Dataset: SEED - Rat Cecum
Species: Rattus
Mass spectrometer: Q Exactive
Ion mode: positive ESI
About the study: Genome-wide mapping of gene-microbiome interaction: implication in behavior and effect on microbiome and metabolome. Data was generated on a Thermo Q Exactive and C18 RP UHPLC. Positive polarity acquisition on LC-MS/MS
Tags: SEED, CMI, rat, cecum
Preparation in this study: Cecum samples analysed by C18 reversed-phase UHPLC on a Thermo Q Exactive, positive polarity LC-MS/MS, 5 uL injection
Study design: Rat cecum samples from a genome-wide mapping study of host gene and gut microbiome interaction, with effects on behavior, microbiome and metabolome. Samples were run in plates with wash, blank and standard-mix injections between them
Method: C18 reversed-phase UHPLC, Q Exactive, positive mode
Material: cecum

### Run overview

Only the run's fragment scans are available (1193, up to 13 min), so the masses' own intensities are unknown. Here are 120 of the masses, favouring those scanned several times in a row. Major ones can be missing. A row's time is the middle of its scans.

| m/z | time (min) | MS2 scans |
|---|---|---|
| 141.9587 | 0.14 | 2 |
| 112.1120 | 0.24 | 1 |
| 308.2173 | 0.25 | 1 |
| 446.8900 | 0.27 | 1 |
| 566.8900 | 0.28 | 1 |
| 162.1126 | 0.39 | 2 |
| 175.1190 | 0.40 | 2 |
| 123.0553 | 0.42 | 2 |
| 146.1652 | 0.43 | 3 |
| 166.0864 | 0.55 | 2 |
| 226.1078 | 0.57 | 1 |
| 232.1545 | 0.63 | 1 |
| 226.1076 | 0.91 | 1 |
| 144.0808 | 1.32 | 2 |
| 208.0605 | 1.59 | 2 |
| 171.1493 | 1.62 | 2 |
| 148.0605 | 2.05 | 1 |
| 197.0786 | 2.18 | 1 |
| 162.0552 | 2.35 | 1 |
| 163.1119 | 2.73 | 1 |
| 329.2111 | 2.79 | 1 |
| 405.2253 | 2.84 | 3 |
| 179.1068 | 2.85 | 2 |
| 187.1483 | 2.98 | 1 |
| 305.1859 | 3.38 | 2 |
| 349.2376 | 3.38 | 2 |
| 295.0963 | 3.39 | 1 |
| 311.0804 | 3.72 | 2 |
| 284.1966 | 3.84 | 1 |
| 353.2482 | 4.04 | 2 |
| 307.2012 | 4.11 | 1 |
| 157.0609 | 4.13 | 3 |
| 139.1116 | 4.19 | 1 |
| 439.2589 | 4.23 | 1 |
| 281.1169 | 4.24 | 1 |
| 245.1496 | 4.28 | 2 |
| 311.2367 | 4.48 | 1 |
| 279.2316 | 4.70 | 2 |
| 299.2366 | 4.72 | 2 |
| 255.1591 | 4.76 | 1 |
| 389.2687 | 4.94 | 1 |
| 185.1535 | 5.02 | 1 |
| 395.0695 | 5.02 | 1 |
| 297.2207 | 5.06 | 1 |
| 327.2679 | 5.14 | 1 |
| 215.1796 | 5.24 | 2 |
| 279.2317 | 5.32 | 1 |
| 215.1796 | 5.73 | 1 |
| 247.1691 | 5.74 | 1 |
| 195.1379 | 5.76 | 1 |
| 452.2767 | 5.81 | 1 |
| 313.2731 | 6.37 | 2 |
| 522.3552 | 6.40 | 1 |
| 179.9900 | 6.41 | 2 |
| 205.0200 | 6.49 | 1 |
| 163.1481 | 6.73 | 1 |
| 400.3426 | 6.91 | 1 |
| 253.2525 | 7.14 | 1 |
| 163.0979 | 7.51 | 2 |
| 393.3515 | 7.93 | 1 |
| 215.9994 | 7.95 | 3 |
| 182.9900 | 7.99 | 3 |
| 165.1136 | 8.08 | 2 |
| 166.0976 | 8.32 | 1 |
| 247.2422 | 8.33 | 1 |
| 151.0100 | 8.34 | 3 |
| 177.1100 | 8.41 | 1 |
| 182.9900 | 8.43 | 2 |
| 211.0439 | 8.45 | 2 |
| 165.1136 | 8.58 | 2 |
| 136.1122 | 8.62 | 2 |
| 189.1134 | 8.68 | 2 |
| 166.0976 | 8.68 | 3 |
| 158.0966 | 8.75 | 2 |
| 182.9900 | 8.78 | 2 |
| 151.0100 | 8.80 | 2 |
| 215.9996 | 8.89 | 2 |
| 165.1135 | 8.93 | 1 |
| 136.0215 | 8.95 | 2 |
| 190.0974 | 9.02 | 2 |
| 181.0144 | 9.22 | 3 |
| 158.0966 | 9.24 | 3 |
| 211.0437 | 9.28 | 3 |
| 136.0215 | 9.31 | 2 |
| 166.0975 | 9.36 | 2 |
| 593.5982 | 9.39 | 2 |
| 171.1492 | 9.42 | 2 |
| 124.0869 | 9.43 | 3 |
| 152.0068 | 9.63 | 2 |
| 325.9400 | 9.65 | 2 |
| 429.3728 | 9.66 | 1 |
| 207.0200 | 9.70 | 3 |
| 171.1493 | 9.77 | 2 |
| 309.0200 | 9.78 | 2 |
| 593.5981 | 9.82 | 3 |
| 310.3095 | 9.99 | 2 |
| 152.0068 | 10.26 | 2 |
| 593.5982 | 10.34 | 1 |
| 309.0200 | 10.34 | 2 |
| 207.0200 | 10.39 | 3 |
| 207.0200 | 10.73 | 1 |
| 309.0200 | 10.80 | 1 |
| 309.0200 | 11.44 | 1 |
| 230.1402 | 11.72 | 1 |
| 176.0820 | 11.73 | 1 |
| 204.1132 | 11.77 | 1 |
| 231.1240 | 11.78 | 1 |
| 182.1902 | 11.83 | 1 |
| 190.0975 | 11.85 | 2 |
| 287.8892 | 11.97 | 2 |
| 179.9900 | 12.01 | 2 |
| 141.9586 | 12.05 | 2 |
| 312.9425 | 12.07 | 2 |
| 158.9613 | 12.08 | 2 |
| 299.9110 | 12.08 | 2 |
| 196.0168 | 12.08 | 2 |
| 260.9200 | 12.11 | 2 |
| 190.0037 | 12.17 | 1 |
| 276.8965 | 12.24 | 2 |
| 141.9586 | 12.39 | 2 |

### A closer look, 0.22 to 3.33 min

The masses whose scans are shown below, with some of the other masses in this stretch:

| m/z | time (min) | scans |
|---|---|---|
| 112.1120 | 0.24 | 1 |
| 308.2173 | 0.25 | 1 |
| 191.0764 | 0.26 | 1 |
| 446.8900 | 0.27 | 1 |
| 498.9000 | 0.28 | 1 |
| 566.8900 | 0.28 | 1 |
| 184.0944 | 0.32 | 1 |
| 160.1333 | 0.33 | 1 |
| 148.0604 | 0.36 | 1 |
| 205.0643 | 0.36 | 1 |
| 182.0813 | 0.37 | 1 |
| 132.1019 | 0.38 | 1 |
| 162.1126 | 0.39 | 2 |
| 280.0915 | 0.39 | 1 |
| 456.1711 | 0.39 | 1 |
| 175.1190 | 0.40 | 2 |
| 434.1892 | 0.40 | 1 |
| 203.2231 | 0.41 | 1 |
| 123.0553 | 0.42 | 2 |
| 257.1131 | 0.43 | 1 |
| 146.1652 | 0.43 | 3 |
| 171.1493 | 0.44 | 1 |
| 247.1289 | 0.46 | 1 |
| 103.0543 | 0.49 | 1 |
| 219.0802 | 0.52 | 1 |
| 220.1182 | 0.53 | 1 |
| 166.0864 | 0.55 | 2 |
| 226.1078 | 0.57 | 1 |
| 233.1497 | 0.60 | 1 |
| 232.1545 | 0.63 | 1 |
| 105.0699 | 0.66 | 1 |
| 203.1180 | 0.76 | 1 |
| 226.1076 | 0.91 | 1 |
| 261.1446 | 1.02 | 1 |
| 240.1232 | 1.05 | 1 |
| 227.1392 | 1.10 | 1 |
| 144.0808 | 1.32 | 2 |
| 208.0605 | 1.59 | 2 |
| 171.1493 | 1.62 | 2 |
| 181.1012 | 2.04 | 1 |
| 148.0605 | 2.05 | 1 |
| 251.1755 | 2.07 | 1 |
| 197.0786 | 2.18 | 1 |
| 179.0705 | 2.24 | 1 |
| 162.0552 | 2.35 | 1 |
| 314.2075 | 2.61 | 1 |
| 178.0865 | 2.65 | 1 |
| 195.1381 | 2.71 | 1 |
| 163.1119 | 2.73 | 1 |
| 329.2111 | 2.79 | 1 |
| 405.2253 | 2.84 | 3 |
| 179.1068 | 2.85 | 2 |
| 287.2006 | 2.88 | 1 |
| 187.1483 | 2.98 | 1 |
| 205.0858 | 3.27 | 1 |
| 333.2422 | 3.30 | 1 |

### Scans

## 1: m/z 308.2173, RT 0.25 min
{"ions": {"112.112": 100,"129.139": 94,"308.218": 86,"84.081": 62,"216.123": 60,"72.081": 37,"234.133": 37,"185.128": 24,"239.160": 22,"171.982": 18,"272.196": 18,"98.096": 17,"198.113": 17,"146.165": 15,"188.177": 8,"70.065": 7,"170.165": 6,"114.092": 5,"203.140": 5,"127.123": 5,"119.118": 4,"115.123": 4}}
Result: Likely formula C13H29N3O5 ([M+H]+, ion C13H30N3O5+). Class: Organooxygen compounds.
Fragment ions: 308.218: precursor | 272.196: C13H26N3O3+ (2 H2O lost) | 239.160: C9H23N2O5+ (C4H7N lost) | 234.133: C10H20NO5+ (C3H10N2 lost) | 216.123: C10H18NO4+ | 198.113: C10H16NO3+ | 188.177: C9H22N3O+ | 170.165: C9H20N3+ | 146.165: C7H20N3+ | 129.139: C7H17N2+ | 127.123: C7H15N2+ | 119.118: C5H15N2O+ | 115.123: C6H15N2+ | 114.092: C6H12NO+ | 112.112: C7H14N+ | 98.096: C6H12N+ | 84.081: C5H10N+ | 72.081: C4H10N+ | 70.065: C4H8N+

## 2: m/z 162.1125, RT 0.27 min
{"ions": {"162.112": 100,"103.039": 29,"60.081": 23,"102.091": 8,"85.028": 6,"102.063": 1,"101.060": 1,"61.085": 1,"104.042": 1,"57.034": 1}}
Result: Ion formula C7H16NO3+; adduct and structure open.
Fragment ions: 162.112: precursor | 103.039: C4H7O3+ (C3H9N lost) | 102.091: C5H12NO+ (C2H4O2 lost) | 85.028: C4H5O2+ | 60.081: C3H10N+

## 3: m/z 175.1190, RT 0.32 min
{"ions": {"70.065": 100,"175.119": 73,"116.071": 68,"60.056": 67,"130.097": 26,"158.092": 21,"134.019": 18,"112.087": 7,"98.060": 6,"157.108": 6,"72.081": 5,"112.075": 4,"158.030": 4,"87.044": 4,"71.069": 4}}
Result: C6H14N4O2, seen as [M+H]+. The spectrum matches Arginine, N=C(N)NCCCC(N)C(=O)O (MSI level 2). Stereochemistry is not determined. Compound class: Carboxylic acids and derivatives.
Fragment ions: 175.119: precursor | 158.092: C6H12N3O2+ (NH3 lost) | 157.108: C6H13N4O+ (H2O lost) | 130.097: C5H12N3O+ (CH3NO lost) | 116.071: C5H10NO2+ from *CCCC(N)C(=O)O | 112.087: C5H10N3+ (CH5NO2 lost) | 72.081: C4H10N+ | 70.065: C4H8N+

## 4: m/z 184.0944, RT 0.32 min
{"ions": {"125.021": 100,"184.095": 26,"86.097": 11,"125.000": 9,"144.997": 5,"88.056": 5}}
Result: [M+Na]+ of C7H15NO3; best candidate, uncertain: Carnitine, C[N+](C)(C)CC(O)CC(=O)O.
Fragment ions: 184.095: precursor | 125.021: C4H6NaO3+ (C3H9N lost) | 86.097: C5H12N+ (C2H3NaO3 lost)
Ranked candidates for C7H16NO3 [M+Na]+: Carnitine, C[N+](C)(C)CC(O)CC(=O)O: 0.64 | something else: 0.36

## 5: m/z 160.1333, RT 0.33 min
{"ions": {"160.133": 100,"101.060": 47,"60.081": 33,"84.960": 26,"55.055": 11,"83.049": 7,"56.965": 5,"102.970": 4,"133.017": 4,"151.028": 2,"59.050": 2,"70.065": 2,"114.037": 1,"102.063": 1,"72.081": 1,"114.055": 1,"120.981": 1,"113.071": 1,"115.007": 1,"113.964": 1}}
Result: Ion formula C8H18NO2+; adduct and structure open.
Fragment ions: 160.133: precursor | 101.060: C5H9O2+ (C3H9N lost) | 83.049: C5H7O+ | 60.081: C3H10N+ | 59.050: C3H7O+ | 55.055: C4H7+

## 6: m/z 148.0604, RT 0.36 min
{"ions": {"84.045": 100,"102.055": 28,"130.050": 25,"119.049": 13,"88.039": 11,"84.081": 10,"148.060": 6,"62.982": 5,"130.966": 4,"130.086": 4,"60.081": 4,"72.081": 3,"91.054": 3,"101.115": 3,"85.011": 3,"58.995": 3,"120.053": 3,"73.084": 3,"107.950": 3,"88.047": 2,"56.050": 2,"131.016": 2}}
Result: [M+H]+ of C5H9NO4. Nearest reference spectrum glutamic acid, NC(CCC(=O)O)C(=O)O; the fit is partial, so an isomer is as likely. Compound class: Organic acids and derivatives / Carboxylic acids and derivatives.
Fragment ions: 148.060: precursor | 130.050: C5H8NO3+ (H2O lost) | 102.055: C4H8NO2+ (CH2O2 lost) | 84.045: C4H6NO+ (CH2O2 + H2O lost) | 56.050: C3H6N+ (C2H4O4 lost)

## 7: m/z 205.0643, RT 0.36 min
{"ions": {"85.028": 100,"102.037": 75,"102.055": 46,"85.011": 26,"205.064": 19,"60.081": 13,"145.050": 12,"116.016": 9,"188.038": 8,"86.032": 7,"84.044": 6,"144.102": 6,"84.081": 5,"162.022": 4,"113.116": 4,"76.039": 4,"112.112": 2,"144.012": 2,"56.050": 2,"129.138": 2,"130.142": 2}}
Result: Ion formula C7H13N2O3S+; adduct and structure open. Class: Carboxylic acids and derivatives.
Fragment ions: 205.064: precursor | 188.038: C7H10NO3S+ (NH3 lost) | 116.016: C4H6NOS+ (C3H7NO2 lost) | 102.055: C4H8NO2+ | 102.037: C4H8NS+ | 85.028: C4H5O2+ | 85.011: C4H5S+ | 84.081: C5H10N+ | 84.044: C4H6NO+ | 60.081: C3H10N+
Ranked candidates for C7H12N2O3S [M+H]+: 2-[(2-methyl-1,3-thiazolidine-4-carbonyl)amino]acetic acid, CC1NC(C(=O)NCC(=O)O)CS1: 0.08 | C=CSCC(N)C(=O)NCC(=O)O (in silico): 0.04 | something else: 0.88

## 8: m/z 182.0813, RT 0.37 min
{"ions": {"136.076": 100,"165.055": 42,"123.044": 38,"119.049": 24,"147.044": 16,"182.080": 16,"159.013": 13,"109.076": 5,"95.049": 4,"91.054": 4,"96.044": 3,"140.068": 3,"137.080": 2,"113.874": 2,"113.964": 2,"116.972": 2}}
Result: [M+H]+, C9H11NO3, NC(Cc1ccc(O)cc1)C(=O)O, Tyrosine [level 2]. (Organic acids and derivatives / Carboxylic acids and derivatives).
Fragment ions: 182.080: precursor | 165.055: C9H9O3+ (NH3 lost) | 147.044: C9H7O2+ (H2O + NH3 lost) | 136.076: C8H10NO+ (CH2O2 lost) | 123.044: C7H7O2+ (C2H5NO lost) | 119.049: C8H7O+ (CH5NO2 lost) | 95.049: C6H7O+ (C3H5NO2 lost) | 91.054: C7H7+ (C2H5NO3 lost)

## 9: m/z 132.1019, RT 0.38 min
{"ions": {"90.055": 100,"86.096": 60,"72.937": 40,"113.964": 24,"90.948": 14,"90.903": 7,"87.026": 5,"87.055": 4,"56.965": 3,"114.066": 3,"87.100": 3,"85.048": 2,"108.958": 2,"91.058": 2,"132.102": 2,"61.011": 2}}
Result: Likely formula C6H13NO2 ([M+H]+, ion C6H14NO2+). Class: Carboxylic acids and derivatives.
Fragment ions: 132.102: precursor | 90.055: C3H8NO2+ (C3H6 lost) | 86.096: C5H12N+ (CH2O2 lost)
Ranked candidates for C6H13NO2 [M+H]+: 2-(propan-2-ylamino)propanoic acid, CC(C)NC(C)C(=O)O: 0.26 | Leucine, CC(C)CC(N)C(=O)O: 0.07 | something else: 0.67

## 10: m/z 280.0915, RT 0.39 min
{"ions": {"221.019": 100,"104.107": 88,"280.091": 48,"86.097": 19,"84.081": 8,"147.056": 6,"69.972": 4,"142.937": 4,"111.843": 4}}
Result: Best structure, with high confidence: Glycero-3-phosphocholine, C[N+](C)(C)CCOP(=O)([O-])OCC(O)CO (C8H20NO6P, [M+Na]+). Class: Glycerophospholipids.
Fragment ions: 280.091: precursor | 221.019: C5H11NaO6P+ from *CCOP(=O)([O-])OCC(O)CO | 104.107: C5H14NO+ choline | 86.097: C5H12N+ | 84.081: C5H10N+
Ranked candidates for C8H20NO6P [M+Na]+: Glycero-3-phosphocholine, C[N+](C)(C)CCOP(=O)([O-])OCC(O)CO: 0.98 | something else: 0.02

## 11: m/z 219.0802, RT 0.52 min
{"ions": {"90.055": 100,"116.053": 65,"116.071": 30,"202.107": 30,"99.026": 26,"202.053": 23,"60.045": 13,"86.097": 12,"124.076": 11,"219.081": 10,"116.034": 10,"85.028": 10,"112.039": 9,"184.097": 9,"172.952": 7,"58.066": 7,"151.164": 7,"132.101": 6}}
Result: Likely formula C8H14N2O3S ([M+H]+, ion C8H15N2O3S+). Class: Carboxylic acids and derivatives.
Fragment ions: 219.081: precursor | 202.053: C8H12NO3S+ (NH3 lost) | 132.101: C6H14NO2+ (C2HNOS lost) | 124.076: C7H10NO+ (CH5NO2S lost) | 116.071: C5H10NO2+ | 116.053: C5H10NS+ | 116.034: C4H6NO3+ | 112.039: C5H6NO2+ | 99.026: C5H7S+ | 90.055: C3H8NO2+ | 86.097: C5H12N+ | 85.028: C4H5O2+ | 60.045: C2H6NO+ | 58.066: C3H8N+
Ranked candidates for C8H14N2O3S [M+H]+: C=CCSCC(N)C(=O)NCC(=O)O (in silico): 0.08 | CC1(C)NC(C(=O)NCC(=O)O)CS1 (in silico): 0.04 | something else: 0.88

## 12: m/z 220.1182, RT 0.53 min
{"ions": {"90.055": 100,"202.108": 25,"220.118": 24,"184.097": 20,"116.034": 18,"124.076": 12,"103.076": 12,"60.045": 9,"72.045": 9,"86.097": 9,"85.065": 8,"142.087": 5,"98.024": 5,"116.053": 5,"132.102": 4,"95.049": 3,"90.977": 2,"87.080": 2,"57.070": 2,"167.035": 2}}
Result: C9H17NO5, seen as [M+H]+. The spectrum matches pantothenic acid, CC(C)(CO)C(O)C(=O)NCCC(=O)O (MSI level 2). Class: Organic oxygen compounds > Organooxygen compounds.
Fragment ions: 220.118: precursor | 202.108: C9H16NO4+ (H2O lost) | 184.097: C9H14NO3+ (2 H2O lost) | 142.087: C7H12NO2+ (C2H6O3 lost) | 124.076: C7H10NO+ | 116.034: C4H6NO3+ from *C(=O)NCCC(=O)O | 103.076: C5H11O2+ from *C(O)C(C)(C)CO | 98.024: C4H4NO2+ | 95.049: C6H7O+ | 90.055: C3H8NO2+ | 87.080: C5H11O+ | 86.097: C5H12N+ | 85.065: C5H9O+ | 72.045: C3H6NO+ | 57.070: C4H9+

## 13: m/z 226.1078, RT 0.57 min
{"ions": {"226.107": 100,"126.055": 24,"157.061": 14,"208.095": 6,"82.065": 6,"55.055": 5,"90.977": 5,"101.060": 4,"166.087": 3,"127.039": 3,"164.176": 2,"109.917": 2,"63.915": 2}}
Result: Ion formula C11H16NO4+; adduct and structure open.
Fragment ions: 226.107: precursor | 166.087: C9H12NO2+ (C2H4O2 lost) | 127.039: C6H7O3+ (C5H9NO lost) | 126.055: C6H8NO2+ | 101.060: C5H9O2+ | 82.065: C5H8N+ | 55.055: C4H7+

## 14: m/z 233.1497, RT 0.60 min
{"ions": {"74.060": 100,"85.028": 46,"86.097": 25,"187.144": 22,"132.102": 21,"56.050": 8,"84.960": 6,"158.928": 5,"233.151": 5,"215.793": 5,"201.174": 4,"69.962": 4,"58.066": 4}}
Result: Likely formula C10H20N2O4 ([M+H]+, ion C10H21N2O4+). Class: Carboxylic acids and derivatives.
Fragment ions: 233.151: precursor | 187.144: C9H19N2O2+ (CH2O2 lost) | 132.102: C6H14NO2+ | 86.097: C5H12N+ | 85.028: C4H5O2+ | 74.060: C3H8NO+ | 58.066: C3H8N+ | 56.050: C3H6N+

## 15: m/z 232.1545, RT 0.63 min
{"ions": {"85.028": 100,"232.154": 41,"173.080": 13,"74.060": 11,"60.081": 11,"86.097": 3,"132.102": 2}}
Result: [M+H]+ of CAR 4:0, C11H21NO4 (rule-based lipid annotation). Branching and the place of the chain on the backbone are not determined.
Fragment ions: 232.154: precursor | 173.080: C8H13O4+ (C3H9N lost) | 85.028: C4H5O2+ | 74.060: C3H8NO+ | 60.081: C3H10N+

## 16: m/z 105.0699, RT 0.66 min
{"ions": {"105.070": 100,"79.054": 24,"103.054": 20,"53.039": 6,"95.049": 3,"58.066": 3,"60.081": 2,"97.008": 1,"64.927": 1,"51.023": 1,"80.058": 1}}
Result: Ion formula C8H9+; adduct and structure open.
Fragment ions: 105.070: precursor | 79.054: C6H7+ (C2H2 lost) | 53.039: C4H5+ (C4H4 lost)

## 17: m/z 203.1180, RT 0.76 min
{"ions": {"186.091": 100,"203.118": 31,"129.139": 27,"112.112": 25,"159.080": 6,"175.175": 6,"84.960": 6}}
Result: Likely formula C12H14N2O ([M+H]+, ion C12H15N2O+).
Fragment ions: 203.118: precursor | 186.091: C12H12NO+ (NH3 lost) | 159.080: C11H11O+ (CH4N2 lost)
Ranked candidates for C12H14N2O [M+H]+: Acetryptine, CC(=O)c1ccc2[nH]cc(CCN)c2c1: 0.28 | something else: 0.72

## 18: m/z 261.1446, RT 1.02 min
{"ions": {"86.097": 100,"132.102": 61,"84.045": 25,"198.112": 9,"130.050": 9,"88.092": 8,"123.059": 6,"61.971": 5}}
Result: Neutral formula C11H20N2O5 ([M+H]+); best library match gamma-Glutamylleucine, SMILES CC(C)CC(NC(=O)CCC(N)C(=O)O)C(=O)O. Stereochemistry is not determined. Belongs to Organic acids and derivatives / Carboxylic acids and derivatives.
Fragment ions: 198.112: C10H16NO3+ (CH5NO2 lost) | 132.102: C6H14NO2+ | 130.050: C5H8NO3+ | 86.097: C5H12N+ | 84.045: C4H6NO+

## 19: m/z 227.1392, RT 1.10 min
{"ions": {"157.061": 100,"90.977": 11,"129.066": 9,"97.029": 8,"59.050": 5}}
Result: Likely formula C11H18N2O3 ([M+H]+, ion C11H19N2O3+).
Fragment ions: 157.061: C6H9N2O3+ (C5H10 lost) | 129.066: C5H9N2O2+ (C6H10O lost) | 97.029: C5H5O2+ | 59.050: C3H7O+

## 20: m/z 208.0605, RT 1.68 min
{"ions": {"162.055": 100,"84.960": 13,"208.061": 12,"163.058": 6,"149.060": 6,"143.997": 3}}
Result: Likely formula C10H9NO4 ([M+H]+, ion C10H10NO4+).
Fragment ions: 208.061: precursor | 162.055: C9H8NO2+ (CH2O2 lost) | 149.060: C9H9O2+ (CHNO2 lost)

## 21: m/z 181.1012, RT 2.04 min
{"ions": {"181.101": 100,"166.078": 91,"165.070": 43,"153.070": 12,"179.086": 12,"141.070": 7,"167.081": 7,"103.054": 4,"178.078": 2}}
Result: Ion formula C14H13+; adduct and structure open.
Fragment ions: 181.101: precursor | 166.078: C13H10+• | 165.070: C13H9+ (CH4 lost) | 153.070: C12H9+ (C2H4 lost) | 141.070: C11H9+ (C3H4 lost)

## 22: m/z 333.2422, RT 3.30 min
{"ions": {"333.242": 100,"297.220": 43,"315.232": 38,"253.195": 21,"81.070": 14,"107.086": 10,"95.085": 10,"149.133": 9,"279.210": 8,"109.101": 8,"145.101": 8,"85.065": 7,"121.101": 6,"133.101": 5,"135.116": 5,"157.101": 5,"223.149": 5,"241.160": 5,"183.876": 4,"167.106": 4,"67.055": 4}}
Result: Tentatively Alfaxalone, CC(=O)C1CCC2C3CCC4CC(O)CCC4(C)C3C(=O)CC12C or a related isomer (C21H32O3, [M+H]+). Class: Steroids and steroid derivatives.
Fragment ions: 333.242: precursor | 315.232: C21H31O2+ (H2O lost) | 297.220: C21H29O+ (2 H2O lost) | 279.210: C21H27+ (3 H2O lost) | 253.195: C19H25+ | 167.106: C10H15O2+ | 157.101: C12H13+ | 149.133: C11H17+ | 145.101: C11H13+ | 135.116: C10H15+ | 133.101: C10H13+ | 121.101: C9H13+ | 109.101: C8H13+ | 107.086: C8H11+ | 95.085: C7H11+ | 85.065: C5H9O+ | 81.070: C6H9+ | 67.055: C5H7+
Ranked candidates for C21H32O3 [M+H]+: Alfaxalone, CC(=O)C1CCC2C3CCC4CC(O)CCC4(C)C3C(=O)CC12C: 0.45 | CC(=O)C1CCC2C3CCC4CC(O)CCC4(C)C3C3OC3C12C: 0.07 | CC(=O)C1CCC2C3CCC4CC(O)CCC4(C)C34OC4CC12C: 0.05 | CC1OC2C(=O)C3C(CCC4CC(O)CCC43C)C3CCC1C23C: 0.05 | CC(=O)C1CCC2C3CCC4CCC(O)CC4(C)C3C(=O)CC12C: 0.05 | something else: 0.33

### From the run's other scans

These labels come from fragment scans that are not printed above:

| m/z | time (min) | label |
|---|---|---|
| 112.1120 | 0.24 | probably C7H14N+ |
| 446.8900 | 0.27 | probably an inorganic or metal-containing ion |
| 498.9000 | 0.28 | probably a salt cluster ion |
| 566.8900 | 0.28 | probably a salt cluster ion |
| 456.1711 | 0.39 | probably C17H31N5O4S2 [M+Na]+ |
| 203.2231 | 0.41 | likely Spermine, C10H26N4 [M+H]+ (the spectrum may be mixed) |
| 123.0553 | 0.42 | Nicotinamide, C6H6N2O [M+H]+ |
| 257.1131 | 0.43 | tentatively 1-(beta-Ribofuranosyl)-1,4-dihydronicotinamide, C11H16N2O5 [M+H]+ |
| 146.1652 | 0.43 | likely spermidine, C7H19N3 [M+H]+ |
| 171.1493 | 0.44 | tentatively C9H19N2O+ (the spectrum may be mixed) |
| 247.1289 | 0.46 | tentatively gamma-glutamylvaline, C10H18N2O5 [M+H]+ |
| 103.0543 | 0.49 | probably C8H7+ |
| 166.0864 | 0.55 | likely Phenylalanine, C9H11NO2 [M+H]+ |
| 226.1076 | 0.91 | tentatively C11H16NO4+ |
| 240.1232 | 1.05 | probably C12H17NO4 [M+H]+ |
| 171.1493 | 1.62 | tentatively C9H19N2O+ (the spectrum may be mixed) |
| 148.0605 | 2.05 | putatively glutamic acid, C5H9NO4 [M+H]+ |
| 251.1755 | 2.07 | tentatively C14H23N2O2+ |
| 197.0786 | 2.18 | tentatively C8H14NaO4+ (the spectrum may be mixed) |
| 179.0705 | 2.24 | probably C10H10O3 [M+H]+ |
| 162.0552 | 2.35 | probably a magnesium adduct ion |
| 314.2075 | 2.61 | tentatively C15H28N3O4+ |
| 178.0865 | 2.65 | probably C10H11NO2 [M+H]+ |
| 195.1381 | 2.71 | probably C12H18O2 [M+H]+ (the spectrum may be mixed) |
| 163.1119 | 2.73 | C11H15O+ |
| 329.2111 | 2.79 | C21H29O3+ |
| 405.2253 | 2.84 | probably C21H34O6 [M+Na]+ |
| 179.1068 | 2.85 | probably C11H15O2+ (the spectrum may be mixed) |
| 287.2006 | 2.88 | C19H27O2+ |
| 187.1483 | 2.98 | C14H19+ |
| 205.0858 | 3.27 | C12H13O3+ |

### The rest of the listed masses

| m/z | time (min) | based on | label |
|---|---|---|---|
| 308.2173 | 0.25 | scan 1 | probably C13H29N3O5 [M+H]+ |
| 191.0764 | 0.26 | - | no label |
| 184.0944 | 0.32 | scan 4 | tentatively Carnitine, C7H15NO3 [M+Na]+ |
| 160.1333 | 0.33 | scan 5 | C8H18NO2+ |
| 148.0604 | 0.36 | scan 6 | tentatively glutamic acid or an isomer, C5H9NO4 [M+H]+ |
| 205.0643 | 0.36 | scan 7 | C7H13N2O3S+ |
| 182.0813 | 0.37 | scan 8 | putatively Tyrosine, C9H11NO3 [M+H]+ |
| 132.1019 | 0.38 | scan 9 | probably C6H13NO2 [M+H]+ |
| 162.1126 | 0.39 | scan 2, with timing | probably [M+H]+ of the molecule that gives 184.0944 (tentatively Carnitine) |
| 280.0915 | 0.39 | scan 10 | Glycero-3-phosphocholine, C8H20NO6P [M+Na]+ |
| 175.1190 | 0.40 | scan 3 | putatively Arginine, C6H14N4O2 [M+H]+ |
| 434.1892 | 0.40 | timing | probably [M+H]+ of the molecule that gives 456.1711 (C17H31N5O4S2) |
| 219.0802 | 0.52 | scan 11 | probably C8H14N2O3S [M+H]+ |
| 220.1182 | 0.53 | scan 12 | putatively pantothenic acid, C9H17NO5 [M+H]+ |
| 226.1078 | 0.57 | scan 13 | C11H16NO4+ |
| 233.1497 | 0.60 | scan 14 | probably C10H20N2O4 [M+H]+ |
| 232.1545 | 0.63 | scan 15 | CAR 4:0, C11H21NO4 [M+H]+ |
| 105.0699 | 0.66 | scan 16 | C8H9+ |
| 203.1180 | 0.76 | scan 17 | probably C12H14N2O [M+H]+ |
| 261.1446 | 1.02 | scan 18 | putatively gamma-Glutamylleucine or an isomer, C11H20N2O5 [M+H]+ |
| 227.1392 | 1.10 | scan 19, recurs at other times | probably C11H18N2O3 [M+H]+ (perhaps background, or a peak's tail) |
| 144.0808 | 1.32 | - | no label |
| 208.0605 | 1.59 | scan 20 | probably C10H9NO4 [M+H]+ |
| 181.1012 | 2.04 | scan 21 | C14H13+ |
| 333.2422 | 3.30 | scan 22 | tentatively Alfaxalone or an isomer, C21H32O3 [M+H]+ |

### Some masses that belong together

- At 0.32 min, 2 masses probably come from one molecule, tentatively Carnitine (C7H15NO3): 184.0944 [M+Na]+ and 162.1126 [M+H]+.
- At 0.39 min, 2 masses probably come from one molecule, C17H31N5O4S2: 456.1711 [M+Na]+ and 434.1892 [M+H]+.